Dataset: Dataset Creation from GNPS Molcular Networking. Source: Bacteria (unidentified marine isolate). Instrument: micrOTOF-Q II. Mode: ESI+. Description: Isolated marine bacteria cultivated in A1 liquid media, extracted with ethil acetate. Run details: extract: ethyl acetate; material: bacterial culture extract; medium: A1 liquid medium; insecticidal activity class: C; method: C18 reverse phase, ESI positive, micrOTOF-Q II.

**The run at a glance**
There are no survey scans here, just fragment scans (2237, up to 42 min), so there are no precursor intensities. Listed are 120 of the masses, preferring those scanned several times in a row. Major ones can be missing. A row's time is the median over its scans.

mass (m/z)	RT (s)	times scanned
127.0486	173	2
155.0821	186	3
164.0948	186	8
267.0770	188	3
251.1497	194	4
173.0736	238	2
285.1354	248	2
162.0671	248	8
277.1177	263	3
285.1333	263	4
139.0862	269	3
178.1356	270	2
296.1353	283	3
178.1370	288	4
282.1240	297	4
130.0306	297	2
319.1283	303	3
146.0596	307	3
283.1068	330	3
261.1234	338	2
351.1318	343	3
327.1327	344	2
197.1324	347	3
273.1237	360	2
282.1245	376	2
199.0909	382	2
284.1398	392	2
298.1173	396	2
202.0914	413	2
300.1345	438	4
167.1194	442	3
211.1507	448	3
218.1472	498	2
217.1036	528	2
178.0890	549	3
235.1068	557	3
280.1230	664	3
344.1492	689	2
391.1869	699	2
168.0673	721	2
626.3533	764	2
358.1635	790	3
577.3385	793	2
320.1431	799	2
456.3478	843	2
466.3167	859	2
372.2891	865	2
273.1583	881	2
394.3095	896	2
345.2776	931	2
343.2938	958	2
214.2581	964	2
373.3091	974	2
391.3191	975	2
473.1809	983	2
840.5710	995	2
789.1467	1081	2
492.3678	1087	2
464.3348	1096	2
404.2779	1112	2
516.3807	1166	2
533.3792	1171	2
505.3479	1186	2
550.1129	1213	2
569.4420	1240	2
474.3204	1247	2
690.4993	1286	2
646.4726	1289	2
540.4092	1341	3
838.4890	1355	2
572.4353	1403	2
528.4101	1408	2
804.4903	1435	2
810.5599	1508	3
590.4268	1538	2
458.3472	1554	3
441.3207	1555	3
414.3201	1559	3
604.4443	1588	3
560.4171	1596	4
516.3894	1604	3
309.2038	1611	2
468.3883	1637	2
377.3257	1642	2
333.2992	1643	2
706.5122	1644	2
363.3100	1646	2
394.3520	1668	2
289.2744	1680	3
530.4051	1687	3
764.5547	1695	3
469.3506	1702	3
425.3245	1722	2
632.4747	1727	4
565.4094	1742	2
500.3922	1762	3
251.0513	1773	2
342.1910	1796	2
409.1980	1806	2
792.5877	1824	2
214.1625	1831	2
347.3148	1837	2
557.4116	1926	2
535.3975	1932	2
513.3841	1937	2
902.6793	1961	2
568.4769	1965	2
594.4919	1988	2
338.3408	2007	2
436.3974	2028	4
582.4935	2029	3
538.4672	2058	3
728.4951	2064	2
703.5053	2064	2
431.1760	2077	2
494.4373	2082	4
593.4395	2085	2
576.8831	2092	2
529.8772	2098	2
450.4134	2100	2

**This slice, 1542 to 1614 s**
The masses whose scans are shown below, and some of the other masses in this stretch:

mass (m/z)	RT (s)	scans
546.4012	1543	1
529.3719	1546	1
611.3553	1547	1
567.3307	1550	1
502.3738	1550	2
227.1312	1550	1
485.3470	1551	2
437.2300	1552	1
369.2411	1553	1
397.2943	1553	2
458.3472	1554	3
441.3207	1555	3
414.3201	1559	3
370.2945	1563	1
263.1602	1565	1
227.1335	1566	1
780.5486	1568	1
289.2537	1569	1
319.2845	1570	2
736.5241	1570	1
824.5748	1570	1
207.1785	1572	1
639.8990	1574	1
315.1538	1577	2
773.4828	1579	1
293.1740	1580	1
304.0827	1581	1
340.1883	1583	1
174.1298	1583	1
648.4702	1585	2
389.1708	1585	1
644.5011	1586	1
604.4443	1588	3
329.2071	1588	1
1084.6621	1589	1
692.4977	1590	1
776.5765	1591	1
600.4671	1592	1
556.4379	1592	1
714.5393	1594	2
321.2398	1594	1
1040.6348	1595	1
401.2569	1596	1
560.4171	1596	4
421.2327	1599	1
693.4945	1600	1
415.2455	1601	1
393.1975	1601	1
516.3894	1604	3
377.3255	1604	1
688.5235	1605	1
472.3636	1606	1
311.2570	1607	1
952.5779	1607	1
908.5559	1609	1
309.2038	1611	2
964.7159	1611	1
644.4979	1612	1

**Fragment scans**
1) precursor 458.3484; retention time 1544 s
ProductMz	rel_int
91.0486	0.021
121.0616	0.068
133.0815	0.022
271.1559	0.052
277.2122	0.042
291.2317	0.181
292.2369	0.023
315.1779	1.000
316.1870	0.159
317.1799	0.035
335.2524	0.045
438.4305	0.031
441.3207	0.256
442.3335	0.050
C25H48NO6+; most likely C25H44O6 as [M+NH4]+. No structure assigned.
Ranked candidates for C25H44O6 [M+NH4]+: CCCCCCC(C)(C)c1ccc(OCCOCCOCCOCCOCCO)cc1 (0.26); CCCCCCCCCc1ccc(OCCOCCOCCOCCOCCO)cc1 (0.11); CCCCCC(C)(CC)c1ccc(OCCOCCOCCOCCOCCO)cc1 (0.04); other (0.59)
Peak assignments: 441.3207: C25H45O6+; 315.1779: C16H27O6+; 271.1559: C14H23O5+

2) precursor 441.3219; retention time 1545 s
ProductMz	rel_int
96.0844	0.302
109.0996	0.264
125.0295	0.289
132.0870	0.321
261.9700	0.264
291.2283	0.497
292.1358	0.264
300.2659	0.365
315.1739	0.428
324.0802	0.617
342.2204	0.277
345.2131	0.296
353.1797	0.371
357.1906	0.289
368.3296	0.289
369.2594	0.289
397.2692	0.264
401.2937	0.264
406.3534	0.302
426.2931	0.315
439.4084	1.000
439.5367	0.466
Comes out with scan 1, and together they fit one molecule, C25H44O6, as [M+NH4]+ there and [M+H]+ here. That would make the ion C25H45O6+.

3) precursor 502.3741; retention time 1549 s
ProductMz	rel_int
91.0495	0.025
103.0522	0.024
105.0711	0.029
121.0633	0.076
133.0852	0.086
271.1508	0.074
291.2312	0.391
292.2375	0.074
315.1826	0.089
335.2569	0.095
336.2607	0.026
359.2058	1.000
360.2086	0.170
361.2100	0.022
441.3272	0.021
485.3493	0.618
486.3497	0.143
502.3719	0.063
C27H52NO7+; most likely C27H48O7 as [M+NH4]+. No structure assigned.
Ranked candidates for C27H48O7 [M+NH4]+: CCCCCCC(C)(C)c1ccc(OCCOCCOCCOCCOCCOCCO)cc1 (0.16); CCCCCCCCCc1ccc(OCCOCCOCCOCCOCCOCCO)cc1 (0.04); other (0.80)
Peak assignments: 502.3719: precursor; 485.3493: C27H49O7+; 359.2058: C18H31O7+; 271.1508: C14H23O5+; 121.0633: C8H9O+

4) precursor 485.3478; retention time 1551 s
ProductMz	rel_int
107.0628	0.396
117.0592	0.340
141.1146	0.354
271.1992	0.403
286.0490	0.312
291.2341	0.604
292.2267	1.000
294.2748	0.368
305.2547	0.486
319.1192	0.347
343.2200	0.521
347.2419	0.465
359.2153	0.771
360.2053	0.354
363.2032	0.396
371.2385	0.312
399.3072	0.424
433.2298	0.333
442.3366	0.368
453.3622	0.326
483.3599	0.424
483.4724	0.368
Comes out with scan 3, and together they fit one molecule, C27H48O7, as [M+NH4]+ there and [M+H]+ here. The ion is then C27H49O7+.

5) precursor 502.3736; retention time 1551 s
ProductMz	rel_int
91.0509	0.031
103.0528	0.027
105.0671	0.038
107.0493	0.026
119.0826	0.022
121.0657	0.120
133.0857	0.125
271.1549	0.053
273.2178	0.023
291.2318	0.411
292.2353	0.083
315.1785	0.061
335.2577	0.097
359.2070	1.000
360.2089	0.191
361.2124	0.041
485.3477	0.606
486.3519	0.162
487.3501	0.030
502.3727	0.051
C27H52NO7+; most likely C27H48O7 as [M+NH4]+. No structure assigned.
Ranked candidates for C27H48O7 [M+NH4]+: CCCCCCC(C)(C)c1ccc(OCCOCCOCCOCCOCCOCCO)cc1 (0.16); CCCCCCCCCc1ccc(OCCOCCOCCOCCOCCOCCO)cc1 (0.04); other (0.80)
Peak assignments: 502.3727: precursor; 485.3477: C27H49O7+; 359.2070: C18H31O7+; 315.1785: C16H27O6+; 121.0657: C8H9O+

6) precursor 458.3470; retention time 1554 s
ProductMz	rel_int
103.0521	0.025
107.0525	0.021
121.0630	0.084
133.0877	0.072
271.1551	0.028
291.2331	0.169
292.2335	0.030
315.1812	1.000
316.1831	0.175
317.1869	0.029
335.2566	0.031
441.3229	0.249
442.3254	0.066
C25H48NO6+; most likely C25H44O6 as [M+NH4]+. No structure assigned.
Ranked candidates for C25H44O6 [M+NH4]+: CCCCCCC(C)(C)c1ccc(OCCOCCOCCOCCOCCO)cc1 (0.26); CCCCCCCCCc1ccc(OCCOCCOCCOCCOCCO)cc1 (0.11); CCCCCC(C)(CC)c1ccc(OCCOCCOCCOCCOCCO)cc1 (0.04); other (0.59)
Peak assignments: 441.3229: C25H45O6+; 315.1812: C16H27O6+; 121.0630: C8H9O+

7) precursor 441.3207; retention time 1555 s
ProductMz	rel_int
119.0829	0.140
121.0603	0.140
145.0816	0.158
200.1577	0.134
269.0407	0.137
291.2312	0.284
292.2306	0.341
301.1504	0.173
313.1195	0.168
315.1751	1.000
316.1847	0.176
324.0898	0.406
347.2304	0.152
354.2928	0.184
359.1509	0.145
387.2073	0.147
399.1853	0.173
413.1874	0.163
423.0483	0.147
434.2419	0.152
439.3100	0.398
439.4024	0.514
Appears at about the same time as scan 1, and the two masses fit one molecule, C25H44O6, as [M+NH4]+ there and [M+H]+ here. So this ion is probably C25H45O6+.

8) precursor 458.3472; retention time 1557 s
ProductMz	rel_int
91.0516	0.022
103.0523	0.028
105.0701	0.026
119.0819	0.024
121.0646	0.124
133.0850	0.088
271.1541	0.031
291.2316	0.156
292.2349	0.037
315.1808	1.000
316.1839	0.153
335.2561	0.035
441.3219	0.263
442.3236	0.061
C25H48NO6+; most likely C25H44O6 as [M+NH4]+. No structure assigned.
Ranked candidates for C25H44O6 [M+NH4]+: CCCCCCC(C)(C)c1ccc(OCCOCCOCCOCCOCCO)cc1 (0.26); CCCCCCCCCc1ccc(OCCOCCOCCOCCOCCO)cc1 (0.11); CCCCCC(C)(CC)c1ccc(OCCOCCOCCOCCOCCO)cc1 (0.04); other (0.59)
Peak assignments: 441.3219: C25H45O6+; 315.1808: C16H27O6+; 121.0646: C8H9O+

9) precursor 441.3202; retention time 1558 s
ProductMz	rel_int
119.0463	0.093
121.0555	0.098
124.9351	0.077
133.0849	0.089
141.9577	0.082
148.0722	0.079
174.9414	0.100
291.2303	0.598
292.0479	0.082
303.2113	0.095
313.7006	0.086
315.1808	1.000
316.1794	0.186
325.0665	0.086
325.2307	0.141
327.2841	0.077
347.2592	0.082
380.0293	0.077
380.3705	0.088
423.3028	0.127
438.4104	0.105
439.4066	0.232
This mass peaks at the same time as that of scan 1, and together they fit one molecule, C25H44O6, as [M+NH4]+ there and [M+H]+ here. So this ion is probably C25H45O6+.
Peak assignments: 347.2592: C22H35O3+; 327.2841: C20H39O3+; 315.1808: C16H27O6+; 291.2303: C19H31O2+

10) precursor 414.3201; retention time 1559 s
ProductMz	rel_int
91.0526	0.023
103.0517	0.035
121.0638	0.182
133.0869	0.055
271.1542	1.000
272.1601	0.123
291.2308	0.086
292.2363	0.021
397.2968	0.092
[M+NH4]+ of C23H40O5; a weak lead is CCCCCCC(C)(C)c1ccc(OCCOCCOCCOCCO)cc1 or something close to it.
Ranked candidates for C23H40O5 [M+NH4]+: CCCCCCC(C)(C)c1ccc(OCCOCCOCCOCCO)cc1 (0.41); other (0.59)
Peak assignments: 397.2968: C23H41O5+; 271.1542: C14H23O5+; 121.0638: C8H9O+

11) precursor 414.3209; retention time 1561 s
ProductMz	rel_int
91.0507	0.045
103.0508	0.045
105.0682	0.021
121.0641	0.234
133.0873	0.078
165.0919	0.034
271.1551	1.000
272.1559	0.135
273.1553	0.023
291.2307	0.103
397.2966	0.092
[M+NH4]+ of C23H40O5; a weak lead is CCCCCCC(C)(C)c1ccc(OCCOCCOCCOCCO)cc1 or something close to it.
Ranked candidates for C23H40O5 [M+NH4]+: CCCCCCC(C)(C)c1ccc(OCCOCCOCCOCCO)cc1 (0.41); other (0.59)
Peak assignments: 397.2966: C23H41O5+; 271.1551: C14H23O5+; 121.0641: C8H9O+

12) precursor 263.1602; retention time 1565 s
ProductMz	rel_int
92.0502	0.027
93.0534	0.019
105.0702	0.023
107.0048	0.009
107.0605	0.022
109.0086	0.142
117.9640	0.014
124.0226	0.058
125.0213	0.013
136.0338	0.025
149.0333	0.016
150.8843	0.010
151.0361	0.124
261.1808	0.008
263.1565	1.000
Fragments with one fitting formula: 93.0534 C3H9O3+. Formula candidates: C12H27N2S2+, score 0.37.

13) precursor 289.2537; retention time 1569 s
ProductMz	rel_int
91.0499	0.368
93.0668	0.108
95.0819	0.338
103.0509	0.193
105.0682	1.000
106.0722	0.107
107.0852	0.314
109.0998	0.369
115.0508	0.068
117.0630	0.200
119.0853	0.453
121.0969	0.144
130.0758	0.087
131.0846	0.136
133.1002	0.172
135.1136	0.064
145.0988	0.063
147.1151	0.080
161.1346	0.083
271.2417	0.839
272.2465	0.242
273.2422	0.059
Composition C20H33O+; not identified further.
Peak assignments: 271.2417: C20H31+; 147.1151: C11H15+; 145.0988: C11H13+; 133.1002: C10H13+; 131.0846: C10H11+; 119.0853: C9H11+; 109.0998: C8H13+; 107.0852: C8H11+; 105.0682: C8H9+

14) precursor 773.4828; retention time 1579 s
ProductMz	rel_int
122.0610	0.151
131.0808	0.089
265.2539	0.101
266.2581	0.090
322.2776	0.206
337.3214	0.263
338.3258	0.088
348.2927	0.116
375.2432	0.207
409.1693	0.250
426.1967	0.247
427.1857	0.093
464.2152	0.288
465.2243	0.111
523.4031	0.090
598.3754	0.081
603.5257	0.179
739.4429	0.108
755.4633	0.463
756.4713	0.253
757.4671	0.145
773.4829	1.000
Neutral losses: H2O to 755.4633.

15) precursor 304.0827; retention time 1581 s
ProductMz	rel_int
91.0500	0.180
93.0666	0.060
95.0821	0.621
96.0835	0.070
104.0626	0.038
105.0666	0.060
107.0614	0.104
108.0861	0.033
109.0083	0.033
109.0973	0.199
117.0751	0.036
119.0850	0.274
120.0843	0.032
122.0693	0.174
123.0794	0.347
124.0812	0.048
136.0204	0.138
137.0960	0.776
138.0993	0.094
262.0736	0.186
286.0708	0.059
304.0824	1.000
Formula candidates: C10H19NNaO6S+, score 0.10.

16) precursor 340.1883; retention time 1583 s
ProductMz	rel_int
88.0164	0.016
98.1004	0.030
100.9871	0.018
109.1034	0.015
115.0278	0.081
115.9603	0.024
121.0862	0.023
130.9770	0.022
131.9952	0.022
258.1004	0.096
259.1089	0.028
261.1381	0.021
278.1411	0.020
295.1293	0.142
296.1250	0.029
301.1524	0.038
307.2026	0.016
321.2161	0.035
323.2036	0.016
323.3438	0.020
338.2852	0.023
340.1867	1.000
Neutral losses: C2H7N to 295.1293.

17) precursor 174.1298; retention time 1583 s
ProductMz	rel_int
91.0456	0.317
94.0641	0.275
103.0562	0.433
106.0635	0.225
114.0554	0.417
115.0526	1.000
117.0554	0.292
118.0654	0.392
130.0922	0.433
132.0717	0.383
Neutral losses: C4H8 to 118.0654.

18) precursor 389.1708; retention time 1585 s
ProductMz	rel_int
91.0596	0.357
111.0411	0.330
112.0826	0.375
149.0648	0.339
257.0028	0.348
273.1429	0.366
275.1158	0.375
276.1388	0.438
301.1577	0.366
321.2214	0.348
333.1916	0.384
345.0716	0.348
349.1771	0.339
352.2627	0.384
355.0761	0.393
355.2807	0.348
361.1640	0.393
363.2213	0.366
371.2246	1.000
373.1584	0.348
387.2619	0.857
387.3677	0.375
No confident match or formula.

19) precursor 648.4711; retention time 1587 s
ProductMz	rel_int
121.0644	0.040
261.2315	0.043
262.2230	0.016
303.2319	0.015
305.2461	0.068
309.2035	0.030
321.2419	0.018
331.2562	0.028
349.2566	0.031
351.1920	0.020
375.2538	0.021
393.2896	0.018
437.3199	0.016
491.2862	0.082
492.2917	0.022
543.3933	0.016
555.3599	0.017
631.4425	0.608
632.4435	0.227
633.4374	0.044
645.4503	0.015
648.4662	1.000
C34H66NO10+; most likely C34H62O10 as [M+NH4]+. No structure assigned.
Ranked candidates for C34H62O10 [M+NH4]+: CCCCCCCCCCc1ccc(OCCOCCOCCOCCOCCOCCOCCOCCOCCO)cc1 (in silico) (0.16); CCC(C)(C)c1ccc(OCCOCCOCCOCCOCCOCCOCCOCCOCCO)c(C(C)(C)CC)c1 (0.07); other (0.77)
Peak assignments: 648.4662: precursor; 631.4425: C34H63O10+; 491.2862: C24H43O10+; 349.2566: C18H37O6+; 309.2035: C18H29O4+; 305.2461: C20H33O2+; 121.0644: C8H9O+

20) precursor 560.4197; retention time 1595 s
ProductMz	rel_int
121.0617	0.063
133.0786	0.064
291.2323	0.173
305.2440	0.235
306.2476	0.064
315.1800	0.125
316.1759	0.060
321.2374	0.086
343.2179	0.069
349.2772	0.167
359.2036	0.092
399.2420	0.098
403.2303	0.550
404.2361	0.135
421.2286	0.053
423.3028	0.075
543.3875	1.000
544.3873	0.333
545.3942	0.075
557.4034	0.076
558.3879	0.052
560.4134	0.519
Composition C30H58NO8+; not identified further.
Peak assignments: 560.4134: precursor; 544.3873: C29H54NO8+; 543.3875: C30H55O8+; 403.2303: C20H35O8+; 359.2036: C18H31O7+; 316.1759: C15H26NO6+; 315.1800: C16H27O6+; 305.2440: C20H33O2+; 291.2323: C19H31O2+

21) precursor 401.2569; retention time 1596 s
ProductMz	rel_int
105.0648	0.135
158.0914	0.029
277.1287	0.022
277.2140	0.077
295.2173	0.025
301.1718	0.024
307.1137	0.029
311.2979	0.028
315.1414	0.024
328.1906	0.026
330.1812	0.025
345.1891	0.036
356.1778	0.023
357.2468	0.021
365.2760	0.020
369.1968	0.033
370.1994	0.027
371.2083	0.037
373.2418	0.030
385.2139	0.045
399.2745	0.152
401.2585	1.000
Neutral losses: HCl to 365.2760, C4H8 to 345.1891.

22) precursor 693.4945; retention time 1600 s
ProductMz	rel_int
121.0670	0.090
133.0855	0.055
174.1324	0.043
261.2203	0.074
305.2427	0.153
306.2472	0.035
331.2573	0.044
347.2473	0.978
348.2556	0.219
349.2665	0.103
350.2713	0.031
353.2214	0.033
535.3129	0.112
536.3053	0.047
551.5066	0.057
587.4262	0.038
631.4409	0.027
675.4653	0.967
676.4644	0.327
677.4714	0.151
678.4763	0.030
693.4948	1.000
Neutral losses: NH3 to 676.4644. Formula candidates: C41H65N4O5+, score 0.25.

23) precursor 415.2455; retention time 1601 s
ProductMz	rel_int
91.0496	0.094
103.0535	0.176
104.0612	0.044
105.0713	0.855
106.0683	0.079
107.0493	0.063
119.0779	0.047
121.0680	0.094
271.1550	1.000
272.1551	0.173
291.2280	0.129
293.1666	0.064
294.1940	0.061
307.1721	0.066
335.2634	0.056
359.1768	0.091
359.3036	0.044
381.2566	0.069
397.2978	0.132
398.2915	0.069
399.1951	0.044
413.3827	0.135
Formula candidates: C21H39N2O2S2+, score 0.11.

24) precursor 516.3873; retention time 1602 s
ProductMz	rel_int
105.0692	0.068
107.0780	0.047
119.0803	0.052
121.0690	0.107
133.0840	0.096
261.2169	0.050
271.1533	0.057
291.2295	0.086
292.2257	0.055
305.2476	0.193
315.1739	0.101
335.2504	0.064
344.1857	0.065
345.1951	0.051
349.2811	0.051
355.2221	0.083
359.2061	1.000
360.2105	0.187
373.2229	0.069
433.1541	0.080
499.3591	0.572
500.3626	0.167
C28H54NO7+; most likely C28H50O7 as [M+NH4]+. No structure assigned.
Ranked candidates for C28H50O7 [M+NH4]+: CCCCCCCCCCc1ccc(OCCOCCOCCOCCOCCOCCO)cc1 (0.19); other (0.81)
Peak assignments: 499.3591: C28H51O7+; 373.2229: C19H33O7+; 359.2061: C18H31O7+; 271.1533: C14H23O5+; 261.2169: C18H29O+; 105.0692: C8H9+

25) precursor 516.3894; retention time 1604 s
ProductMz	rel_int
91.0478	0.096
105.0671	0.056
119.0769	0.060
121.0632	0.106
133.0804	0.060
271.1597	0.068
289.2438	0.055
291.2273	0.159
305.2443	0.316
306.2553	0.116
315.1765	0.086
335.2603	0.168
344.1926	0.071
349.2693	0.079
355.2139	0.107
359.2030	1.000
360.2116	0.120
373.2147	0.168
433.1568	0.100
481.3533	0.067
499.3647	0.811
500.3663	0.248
C28H54NO7+; most likely C28H50O7 as [M+NH4]+. No structure assigned.
Ranked candidates for C28H50O7 [M+NH4]+: CCCCCCCCCCc1ccc(OCCOCCOCCOCCOCCOCCO)cc1 (0.19); other (0.81)
Peak assignments: 499.3647: C28H51O7+; 481.3533: C28H49O6+; 359.2030: C18H31O7+; 315.1765: C16H27O6+; 121.0632: C8H9O+

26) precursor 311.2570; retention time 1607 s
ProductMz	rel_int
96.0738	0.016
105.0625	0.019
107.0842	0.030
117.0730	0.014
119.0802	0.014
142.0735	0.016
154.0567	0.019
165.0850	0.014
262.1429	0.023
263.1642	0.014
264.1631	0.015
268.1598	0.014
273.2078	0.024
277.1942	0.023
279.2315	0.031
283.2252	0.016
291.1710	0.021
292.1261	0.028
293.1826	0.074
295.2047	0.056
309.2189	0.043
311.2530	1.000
Neutral losses: C2H4 to 283.2252, CH4O to 279.2315.

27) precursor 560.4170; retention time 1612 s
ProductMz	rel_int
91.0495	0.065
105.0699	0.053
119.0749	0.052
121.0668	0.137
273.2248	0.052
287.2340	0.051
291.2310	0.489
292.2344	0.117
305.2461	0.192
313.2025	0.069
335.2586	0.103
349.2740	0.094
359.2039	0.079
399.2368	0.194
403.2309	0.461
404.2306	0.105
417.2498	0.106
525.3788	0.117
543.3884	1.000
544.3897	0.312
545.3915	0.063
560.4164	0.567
C30H58NO8+; most likely C30H54O8 as [M+NH4]+. No structure assigned.
Peak assignments: 560.4164: precursor; 543.3884: C30H55O8+; 525.3788: C30H53O7+; 417.2498: C21H37O8+; 404.2306: C19H34NO8+; 403.2309: C20H35O8+; 359.2039: C18H31O7+; 313.2025: C17H29O5+; 305.2461: C20H33O2+; 291.2310: C19H31O2+; 287.2340: C20H31O+; 105.0699: C8H9+

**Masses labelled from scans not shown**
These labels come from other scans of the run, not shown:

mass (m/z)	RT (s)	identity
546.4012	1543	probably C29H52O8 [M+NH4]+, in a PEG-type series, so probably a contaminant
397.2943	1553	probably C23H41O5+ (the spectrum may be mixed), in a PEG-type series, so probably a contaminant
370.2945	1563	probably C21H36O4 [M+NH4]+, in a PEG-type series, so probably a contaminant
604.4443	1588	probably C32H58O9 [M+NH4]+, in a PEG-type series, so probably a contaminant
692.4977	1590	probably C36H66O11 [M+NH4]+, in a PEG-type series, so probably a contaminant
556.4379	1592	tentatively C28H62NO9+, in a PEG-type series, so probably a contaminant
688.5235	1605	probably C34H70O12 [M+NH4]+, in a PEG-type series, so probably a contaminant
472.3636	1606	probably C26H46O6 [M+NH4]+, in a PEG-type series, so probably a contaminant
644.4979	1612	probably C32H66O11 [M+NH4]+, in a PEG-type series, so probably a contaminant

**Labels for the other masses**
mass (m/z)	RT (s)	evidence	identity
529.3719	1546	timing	probably [M+H]+ of the molecule that gives 546.4012 (C29H52O8), in a PEG-type series, so probably a contaminant
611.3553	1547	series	probably an ethoxylated polymer, one of a series with steps of C2H4O
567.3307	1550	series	probably an ethoxylated polymer, one of a series with steps of C2H4O
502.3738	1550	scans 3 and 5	probably C27H48O7 [M+NH4]+, in a PEG-type series, so probably a contaminant
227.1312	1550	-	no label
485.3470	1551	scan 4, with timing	probably [M+H]+ of the molecule that gives 502.3738 (C27H48O7), in a PEG-type series, so probably a contaminant
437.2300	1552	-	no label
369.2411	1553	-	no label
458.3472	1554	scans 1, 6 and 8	probably C25H44O6 [M+NH4]+, in a PEG-type series, so probably a contaminant
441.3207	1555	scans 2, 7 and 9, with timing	probably [M+H]+ of the molecule that gives 458.3472 (C25H44O6), in a PEG-type series, so probably a contaminant
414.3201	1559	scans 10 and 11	tentatively CCCCCCC(C)(C)c1ccc(OCCOCCOCCOCCO)cc1 or an isomer, C23H40O5 [M+NH4]+, usually a lab contaminant
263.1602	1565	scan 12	no label
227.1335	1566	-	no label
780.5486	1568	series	probably an ethoxylated polymer, one of a series with steps of C2H4O
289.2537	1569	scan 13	C20H33O+
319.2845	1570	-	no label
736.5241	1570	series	probably an ethoxylated polymer, one of a series with steps of C2H4O
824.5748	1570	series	probably an ethoxylated polymer, one of a series with steps of C2H4O
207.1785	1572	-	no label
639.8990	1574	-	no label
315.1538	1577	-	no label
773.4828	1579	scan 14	no label
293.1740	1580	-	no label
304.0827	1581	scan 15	no label
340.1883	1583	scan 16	no label
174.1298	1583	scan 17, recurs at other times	no label (perhaps background, or a peak's tail)
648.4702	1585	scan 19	probably C34H62O10 [M+NH4]+, in a PEG-type series, so probably a contaminant
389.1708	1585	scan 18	no label
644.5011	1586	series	probably an ethoxylated polymer, one of a series with steps of C2H4O
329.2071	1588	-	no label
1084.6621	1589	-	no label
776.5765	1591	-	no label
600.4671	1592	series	probably an ethoxylated polymer, one of a series with steps of C2H4O
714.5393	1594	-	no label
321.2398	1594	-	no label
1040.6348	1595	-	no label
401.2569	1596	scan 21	no label
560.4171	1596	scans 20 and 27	probably C30H54O8 [M+NH4]+, in a PEG-type series, so probably a contaminant
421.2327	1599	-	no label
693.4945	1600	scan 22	no label
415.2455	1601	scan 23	no label
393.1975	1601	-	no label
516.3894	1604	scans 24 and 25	probably C28H50O7 [M+NH4]+, in a PEG-type series, so probably a contaminant
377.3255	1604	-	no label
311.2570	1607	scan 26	no label
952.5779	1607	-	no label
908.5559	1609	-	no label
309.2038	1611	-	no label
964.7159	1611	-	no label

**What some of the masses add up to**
- At 1543 s, 2 masses probably come from one molecule, C29H52O8, in a PEG-type series, so probably a contaminant: 546.4012 [M+NH4]+ and 529.3719 [M+H]+.
- At 1550 s, 2 masses probably come from one molecule, C27H48O7, in a PEG-type series, so probably a contaminant: 502.3738 [M+NH4]+ and 485.3470 [M+H]+.
- At 1554 s, 2 masses probably come from one molecule, C25H44O6, in a PEG-type series, so probably a contaminant: 458.3472 [M+NH4]+ and 441.3207 [M+H]+.